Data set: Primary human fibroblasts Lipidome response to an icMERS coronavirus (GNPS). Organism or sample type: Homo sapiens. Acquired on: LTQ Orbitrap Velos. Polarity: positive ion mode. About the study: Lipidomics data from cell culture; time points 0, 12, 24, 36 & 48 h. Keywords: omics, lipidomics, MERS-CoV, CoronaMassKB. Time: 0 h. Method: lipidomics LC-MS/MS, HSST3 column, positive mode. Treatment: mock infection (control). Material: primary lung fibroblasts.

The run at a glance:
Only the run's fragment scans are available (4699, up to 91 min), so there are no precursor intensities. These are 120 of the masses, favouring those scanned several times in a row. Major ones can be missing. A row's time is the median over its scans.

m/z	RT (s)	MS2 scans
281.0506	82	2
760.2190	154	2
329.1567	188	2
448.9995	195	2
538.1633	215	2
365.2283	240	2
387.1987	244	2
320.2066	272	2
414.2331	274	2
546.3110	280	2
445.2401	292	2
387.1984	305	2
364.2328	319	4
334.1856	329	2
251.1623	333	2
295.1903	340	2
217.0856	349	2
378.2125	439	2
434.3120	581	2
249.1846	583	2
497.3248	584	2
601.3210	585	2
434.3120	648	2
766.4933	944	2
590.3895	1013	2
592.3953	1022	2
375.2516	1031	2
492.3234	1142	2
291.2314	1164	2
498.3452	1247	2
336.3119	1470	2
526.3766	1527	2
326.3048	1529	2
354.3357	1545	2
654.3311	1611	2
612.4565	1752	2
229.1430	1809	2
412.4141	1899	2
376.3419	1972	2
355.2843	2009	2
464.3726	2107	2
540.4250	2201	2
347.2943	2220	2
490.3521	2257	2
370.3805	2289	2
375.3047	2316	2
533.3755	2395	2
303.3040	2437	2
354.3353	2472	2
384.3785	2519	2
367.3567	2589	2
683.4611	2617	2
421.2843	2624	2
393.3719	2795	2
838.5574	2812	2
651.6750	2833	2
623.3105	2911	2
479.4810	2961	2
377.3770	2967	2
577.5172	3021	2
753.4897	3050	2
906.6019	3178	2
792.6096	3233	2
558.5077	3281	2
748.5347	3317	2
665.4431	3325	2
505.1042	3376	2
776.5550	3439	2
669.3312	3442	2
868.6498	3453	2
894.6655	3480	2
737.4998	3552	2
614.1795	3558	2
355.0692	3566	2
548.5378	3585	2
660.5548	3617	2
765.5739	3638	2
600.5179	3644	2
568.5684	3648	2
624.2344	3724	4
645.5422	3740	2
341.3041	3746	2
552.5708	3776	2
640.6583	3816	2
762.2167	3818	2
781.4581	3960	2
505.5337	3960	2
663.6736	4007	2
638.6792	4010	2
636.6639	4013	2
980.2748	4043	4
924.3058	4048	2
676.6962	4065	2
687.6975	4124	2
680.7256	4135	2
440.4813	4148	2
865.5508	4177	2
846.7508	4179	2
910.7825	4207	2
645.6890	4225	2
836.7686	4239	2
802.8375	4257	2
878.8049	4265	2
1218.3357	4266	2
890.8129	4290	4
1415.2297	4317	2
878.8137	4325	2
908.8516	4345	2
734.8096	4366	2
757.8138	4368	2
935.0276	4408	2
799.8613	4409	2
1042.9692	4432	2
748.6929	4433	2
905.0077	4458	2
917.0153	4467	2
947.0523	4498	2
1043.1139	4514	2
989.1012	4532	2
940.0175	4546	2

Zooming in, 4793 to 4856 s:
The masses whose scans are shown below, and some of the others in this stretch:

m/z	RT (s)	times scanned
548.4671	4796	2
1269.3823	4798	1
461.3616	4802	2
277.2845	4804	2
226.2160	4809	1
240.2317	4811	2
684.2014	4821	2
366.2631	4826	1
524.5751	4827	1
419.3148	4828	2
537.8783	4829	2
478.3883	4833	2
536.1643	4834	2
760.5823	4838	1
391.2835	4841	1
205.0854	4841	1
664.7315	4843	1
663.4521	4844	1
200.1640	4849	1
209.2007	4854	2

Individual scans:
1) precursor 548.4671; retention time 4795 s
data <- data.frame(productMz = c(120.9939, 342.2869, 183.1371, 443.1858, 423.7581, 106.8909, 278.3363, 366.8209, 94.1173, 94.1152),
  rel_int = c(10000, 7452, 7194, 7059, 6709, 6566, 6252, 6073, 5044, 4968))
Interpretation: Ion formula probably C34H62NO4+. A better scan would help confirm this.

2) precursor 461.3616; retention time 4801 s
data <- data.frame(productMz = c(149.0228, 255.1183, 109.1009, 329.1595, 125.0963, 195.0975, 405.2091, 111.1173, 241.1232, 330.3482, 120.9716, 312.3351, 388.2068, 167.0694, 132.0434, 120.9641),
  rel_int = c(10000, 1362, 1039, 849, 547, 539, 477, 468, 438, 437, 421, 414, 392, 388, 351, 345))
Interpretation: Ion formula probably C29H49O4+. A better scan would help confirm this. Estimated probability 0.70.
Annotated peaks: m/z 109.1009 C8H13+; m/z 111.1173 C8H15+; m/z 125.0963 C8H13O+; m/z 149.0228 C8H5O3+; m/z 241.1232 C16H17O2+

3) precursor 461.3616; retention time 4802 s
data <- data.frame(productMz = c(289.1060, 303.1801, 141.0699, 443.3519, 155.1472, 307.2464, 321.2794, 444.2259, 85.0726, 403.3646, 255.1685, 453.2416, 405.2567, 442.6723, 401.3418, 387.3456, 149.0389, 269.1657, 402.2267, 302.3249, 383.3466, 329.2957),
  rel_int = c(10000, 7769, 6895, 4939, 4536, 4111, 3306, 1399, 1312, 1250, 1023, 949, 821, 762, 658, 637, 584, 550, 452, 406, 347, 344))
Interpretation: Ion formula probably C29H49O4+. Some main peaks are unassigned, so the spectrum may be mixed.

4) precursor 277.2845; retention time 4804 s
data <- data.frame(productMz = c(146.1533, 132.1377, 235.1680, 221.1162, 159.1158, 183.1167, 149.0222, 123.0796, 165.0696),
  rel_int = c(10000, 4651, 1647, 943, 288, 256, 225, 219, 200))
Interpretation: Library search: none. No confident formula. By mass alone: 146.1533 C8H20NO+, 132.1377 C7H18NO+.

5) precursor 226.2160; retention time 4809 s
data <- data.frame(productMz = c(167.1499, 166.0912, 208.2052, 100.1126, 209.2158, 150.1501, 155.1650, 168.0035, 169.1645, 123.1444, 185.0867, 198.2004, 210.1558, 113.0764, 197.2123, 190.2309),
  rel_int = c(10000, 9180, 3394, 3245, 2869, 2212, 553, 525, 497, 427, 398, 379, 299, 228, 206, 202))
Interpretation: Ion formula probably C14H28NO+. Some main peaks are unassigned, so the spectrum may be mixed.

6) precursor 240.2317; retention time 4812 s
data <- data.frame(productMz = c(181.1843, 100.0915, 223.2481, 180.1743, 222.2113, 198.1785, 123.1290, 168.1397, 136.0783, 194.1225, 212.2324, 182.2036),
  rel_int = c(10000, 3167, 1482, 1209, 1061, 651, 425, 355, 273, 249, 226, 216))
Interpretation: Ion formula probably C15H30NO+. A better scan would help confirm this.

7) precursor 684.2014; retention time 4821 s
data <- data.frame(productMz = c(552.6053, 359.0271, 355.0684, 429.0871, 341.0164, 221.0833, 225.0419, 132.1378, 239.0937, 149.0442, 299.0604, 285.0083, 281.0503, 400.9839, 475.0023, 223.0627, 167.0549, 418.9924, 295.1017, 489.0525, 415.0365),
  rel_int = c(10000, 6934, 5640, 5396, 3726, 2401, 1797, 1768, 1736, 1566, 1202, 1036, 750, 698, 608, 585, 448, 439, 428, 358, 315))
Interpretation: Reads as siloxane background ion. Estimated probability 0.95.

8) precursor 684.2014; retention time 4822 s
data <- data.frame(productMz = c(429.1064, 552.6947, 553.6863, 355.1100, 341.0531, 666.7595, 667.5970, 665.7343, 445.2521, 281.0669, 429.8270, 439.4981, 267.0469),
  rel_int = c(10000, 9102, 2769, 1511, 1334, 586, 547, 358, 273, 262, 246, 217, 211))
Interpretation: Reads as siloxane background ion. A better scan would help confirm this. Estimated probability 0.93.

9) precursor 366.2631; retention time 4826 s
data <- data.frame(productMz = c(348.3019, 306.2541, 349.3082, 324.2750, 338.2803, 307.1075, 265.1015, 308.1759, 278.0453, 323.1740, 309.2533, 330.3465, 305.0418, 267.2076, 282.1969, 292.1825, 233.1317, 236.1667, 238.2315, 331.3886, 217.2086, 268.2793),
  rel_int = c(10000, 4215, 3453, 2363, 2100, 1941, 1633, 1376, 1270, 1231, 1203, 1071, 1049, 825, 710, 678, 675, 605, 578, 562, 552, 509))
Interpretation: Ion formula probably C21H36NO4+. Some main peaks are unassigned, so the spectrum may be mixed.

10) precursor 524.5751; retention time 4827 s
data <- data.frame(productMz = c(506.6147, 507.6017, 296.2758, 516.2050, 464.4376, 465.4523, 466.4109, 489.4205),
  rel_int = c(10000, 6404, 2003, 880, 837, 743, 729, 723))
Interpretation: Ion formula probably C35H74NO+.

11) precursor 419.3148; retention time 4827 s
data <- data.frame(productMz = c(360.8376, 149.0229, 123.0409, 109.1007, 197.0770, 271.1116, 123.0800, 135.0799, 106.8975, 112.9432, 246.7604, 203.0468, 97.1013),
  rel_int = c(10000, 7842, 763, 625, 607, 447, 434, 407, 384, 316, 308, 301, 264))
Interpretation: C26H43O4+; most likely C26H42O4 as [M+H]+. No structure assigned.

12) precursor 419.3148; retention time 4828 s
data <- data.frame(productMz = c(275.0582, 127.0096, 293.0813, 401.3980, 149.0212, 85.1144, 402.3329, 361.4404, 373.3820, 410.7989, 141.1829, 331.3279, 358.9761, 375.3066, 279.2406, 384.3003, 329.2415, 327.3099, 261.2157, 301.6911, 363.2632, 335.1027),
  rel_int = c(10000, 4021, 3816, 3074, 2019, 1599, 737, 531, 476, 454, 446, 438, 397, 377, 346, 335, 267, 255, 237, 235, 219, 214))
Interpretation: Ion formula probably C26H43O4+. A better scan would help confirm this. Some main peaks are unassigned, so the spectrum may be mixed.

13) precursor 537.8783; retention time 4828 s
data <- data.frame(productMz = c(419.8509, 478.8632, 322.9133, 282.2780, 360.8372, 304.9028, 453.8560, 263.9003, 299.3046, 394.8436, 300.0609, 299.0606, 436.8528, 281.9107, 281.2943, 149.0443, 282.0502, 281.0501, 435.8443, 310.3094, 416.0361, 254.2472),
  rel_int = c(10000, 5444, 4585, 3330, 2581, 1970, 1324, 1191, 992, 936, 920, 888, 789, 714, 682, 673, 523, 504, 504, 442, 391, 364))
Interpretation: Reads as inorganic or metal-containing ion. Estimated probability 0.80.

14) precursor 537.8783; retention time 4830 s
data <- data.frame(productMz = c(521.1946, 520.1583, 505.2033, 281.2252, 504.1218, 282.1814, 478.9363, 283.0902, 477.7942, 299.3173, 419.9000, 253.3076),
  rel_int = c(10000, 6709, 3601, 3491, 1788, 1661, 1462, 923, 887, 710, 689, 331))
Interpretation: Reads as inorganic or metal-containing ion. A better scan would help confirm this. Estimated probability 0.78.

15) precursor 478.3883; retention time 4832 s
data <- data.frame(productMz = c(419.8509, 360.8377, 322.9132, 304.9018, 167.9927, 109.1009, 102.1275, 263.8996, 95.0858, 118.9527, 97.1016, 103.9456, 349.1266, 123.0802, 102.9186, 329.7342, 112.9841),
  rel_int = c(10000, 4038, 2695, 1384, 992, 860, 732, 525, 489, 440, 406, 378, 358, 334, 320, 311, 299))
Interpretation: Ion formula probably C29H52NO4+. A better scan would help confirm this. Some main peaks are unassigned, so the spectrum may be mixed.

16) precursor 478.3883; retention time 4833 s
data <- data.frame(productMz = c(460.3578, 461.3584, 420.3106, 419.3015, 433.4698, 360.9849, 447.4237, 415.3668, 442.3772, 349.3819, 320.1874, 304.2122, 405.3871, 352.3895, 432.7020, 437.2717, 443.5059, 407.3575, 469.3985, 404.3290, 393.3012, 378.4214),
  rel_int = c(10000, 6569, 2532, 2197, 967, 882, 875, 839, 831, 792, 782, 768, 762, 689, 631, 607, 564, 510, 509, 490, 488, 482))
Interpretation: Ion formula probably C29H52NO4+.

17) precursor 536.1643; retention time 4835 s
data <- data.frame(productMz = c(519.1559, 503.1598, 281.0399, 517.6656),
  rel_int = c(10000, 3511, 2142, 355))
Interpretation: Reads as siloxane background ion. A better scan would help confirm this. Estimated probability 0.93.

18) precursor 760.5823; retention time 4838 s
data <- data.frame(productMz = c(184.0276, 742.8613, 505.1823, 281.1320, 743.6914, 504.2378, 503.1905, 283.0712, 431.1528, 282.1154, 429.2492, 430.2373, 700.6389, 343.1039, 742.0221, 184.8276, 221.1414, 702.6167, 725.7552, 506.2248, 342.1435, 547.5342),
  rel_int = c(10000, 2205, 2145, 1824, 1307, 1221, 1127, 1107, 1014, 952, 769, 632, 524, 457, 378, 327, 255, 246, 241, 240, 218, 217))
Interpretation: Ion formula C42H83NO8P+; adduct and structure open. Estimated probability 0.91. Class: Glycerophospholipids.
Annotated peaks: m/z 184.0276 C8H9O3P+•; m/z 283.0712 C13H16O5P+

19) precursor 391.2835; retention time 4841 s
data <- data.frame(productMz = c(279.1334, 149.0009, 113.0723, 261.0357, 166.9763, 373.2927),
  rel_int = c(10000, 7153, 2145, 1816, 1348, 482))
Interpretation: Ion formula probably C24H39O4+. A better scan would help confirm this. Some main peaks are unassigned, so the spectrum may be mixed.

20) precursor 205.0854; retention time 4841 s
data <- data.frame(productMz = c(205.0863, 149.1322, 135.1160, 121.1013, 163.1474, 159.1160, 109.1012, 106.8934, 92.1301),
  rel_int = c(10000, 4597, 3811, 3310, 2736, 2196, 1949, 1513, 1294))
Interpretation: Ion formula probably C12H13O3+. A better scan would help confirm this.

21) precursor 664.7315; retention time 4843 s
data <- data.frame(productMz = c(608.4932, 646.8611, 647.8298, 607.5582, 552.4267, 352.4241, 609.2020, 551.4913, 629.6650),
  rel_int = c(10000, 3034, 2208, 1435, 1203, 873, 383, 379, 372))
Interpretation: Reads as inorganic or metal-containing ion. A better scan would help confirm this. Estimated probability 0.78.

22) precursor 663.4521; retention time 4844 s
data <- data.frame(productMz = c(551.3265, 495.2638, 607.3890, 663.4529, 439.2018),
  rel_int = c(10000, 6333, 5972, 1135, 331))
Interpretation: [M+H]+ of C42H63O4P; probably Tris(2,4-di-tert-butylphenyl)phosphate, CC(C)(C)c1ccc(OP(=O)(Oc2ccc(C(C)(C)C)cc2C(C)(C)C)Oc2ccc(C(C)(C)C)cc2C(C)(C)C)c(C(C)(C)C)c1 or a near isomer. Estimated probability 0.75. Class: Organic phosphoric acids and derivatives.
Possible structures for C42H63O4P [M+H]+ (probability): 49% Tris(2,4-di-tert-butylphenyl)phosphate, CC(C)(C)c1ccc(OP(=O)(Oc2ccc(C(C)(C)C)cc2C(C)(C)C)Oc2ccc(C(C)(C)C)cc2C(C)(C)C)c(C(C)(C)C)c1; 4% tris(3,5-ditert-butylphenyl) phosphate, CC(C)(C)c1cc(OP(=O)(Oc2cc(C(C)(C)C)cc(C(C)(C)C)c2)Oc2cc(C(C)(C)C)cc(C(C)(C)C)c2)cc(C(C)(C)C)c1; 47% something else
Annotated peaks: m/z 495.2638 C30H40O4P+; m/z 551.3265 C34H48O4P+; m/z 607.3890 C38H56O4P+; m/z 663.4529 precursor

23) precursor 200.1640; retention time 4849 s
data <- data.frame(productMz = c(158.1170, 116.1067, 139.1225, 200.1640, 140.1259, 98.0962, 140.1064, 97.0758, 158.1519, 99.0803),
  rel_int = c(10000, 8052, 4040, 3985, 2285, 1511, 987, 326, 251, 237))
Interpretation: C11H22NO2+; most likely C11H21NO2 as [M+H]+. No structure assigned. Estimated probability 0.74.
Annotated peaks: m/z 98.0962 C6H12N+; m/z 116.1067 C6H14NO+; m/z 140.1064 C8H14NO+; m/z 158.1170 C8H16NO2+; m/z 200.1640 precursor

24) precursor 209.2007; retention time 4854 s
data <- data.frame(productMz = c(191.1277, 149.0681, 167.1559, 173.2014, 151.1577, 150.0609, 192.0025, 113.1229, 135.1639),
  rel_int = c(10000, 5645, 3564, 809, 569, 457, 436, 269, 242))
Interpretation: Ion formula C13H25N2+; adduct and structure open. A better scan would help confirm this. Some main peaks are unassigned, so the spectrum may be mixed.

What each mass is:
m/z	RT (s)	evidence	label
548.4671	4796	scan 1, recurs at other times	tentatively C34H62NO4+ (perhaps background, or a peak's tail)
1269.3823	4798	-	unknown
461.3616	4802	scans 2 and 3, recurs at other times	tentatively C29H49O4+ (perhaps background, or a peak's tail)
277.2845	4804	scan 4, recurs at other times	unknown (perhaps background, or a peak's tail)
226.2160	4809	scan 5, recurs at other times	tentatively C14H28NO+ (the spectrum may be mixed) (perhaps background, or a peak's tail)
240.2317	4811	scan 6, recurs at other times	tentatively C15H30NO+ (perhaps background, or a peak's tail)
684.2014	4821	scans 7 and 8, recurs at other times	probably a siloxane background ion (perhaps background, or a peak's tail)
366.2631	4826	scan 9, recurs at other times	tentatively C21H36NO4+ (the spectrum may be mixed) (perhaps background, or a peak's tail)
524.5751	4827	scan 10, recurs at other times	tentatively C35H74NO+ (perhaps background, or a peak's tail)
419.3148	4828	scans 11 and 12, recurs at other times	probably C26H42O4 [M+H]+ (perhaps background, or a peak's tail)
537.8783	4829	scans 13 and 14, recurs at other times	probably an inorganic or metal-containing ion (perhaps background, or a peak's tail)
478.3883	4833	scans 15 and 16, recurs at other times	tentatively C29H52NO4+ (the spectrum may be mixed) (perhaps background, or a peak's tail)
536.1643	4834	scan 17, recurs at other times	probably a siloxane background ion (perhaps background, or a peak's tail)
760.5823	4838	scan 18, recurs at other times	C42H83NO8P+ (perhaps background, or a peak's tail)
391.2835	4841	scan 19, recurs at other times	tentatively C24H39O4+ (the spectrum may be mixed) (perhaps background, or a peak's tail)
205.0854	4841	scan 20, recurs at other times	tentatively C12H13O3+ (perhaps background, or a peak's tail)
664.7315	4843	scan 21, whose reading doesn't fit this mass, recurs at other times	unknown (perhaps background, or a peak's tail)
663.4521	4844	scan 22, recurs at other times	likely Tris(2,4-di-tert-butylphenyl)phosphate or an isomer, C42H63O4P [M+H]+, usually a lab contaminant (perhaps background, or a peak's tail)
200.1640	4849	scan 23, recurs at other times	probably C11H21NO2 [M+H]+ (perhaps background, or a peak's tail)
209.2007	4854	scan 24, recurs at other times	probably C13H25N2+ (the spectrum may be mixed) (perhaps background, or a peak's tail)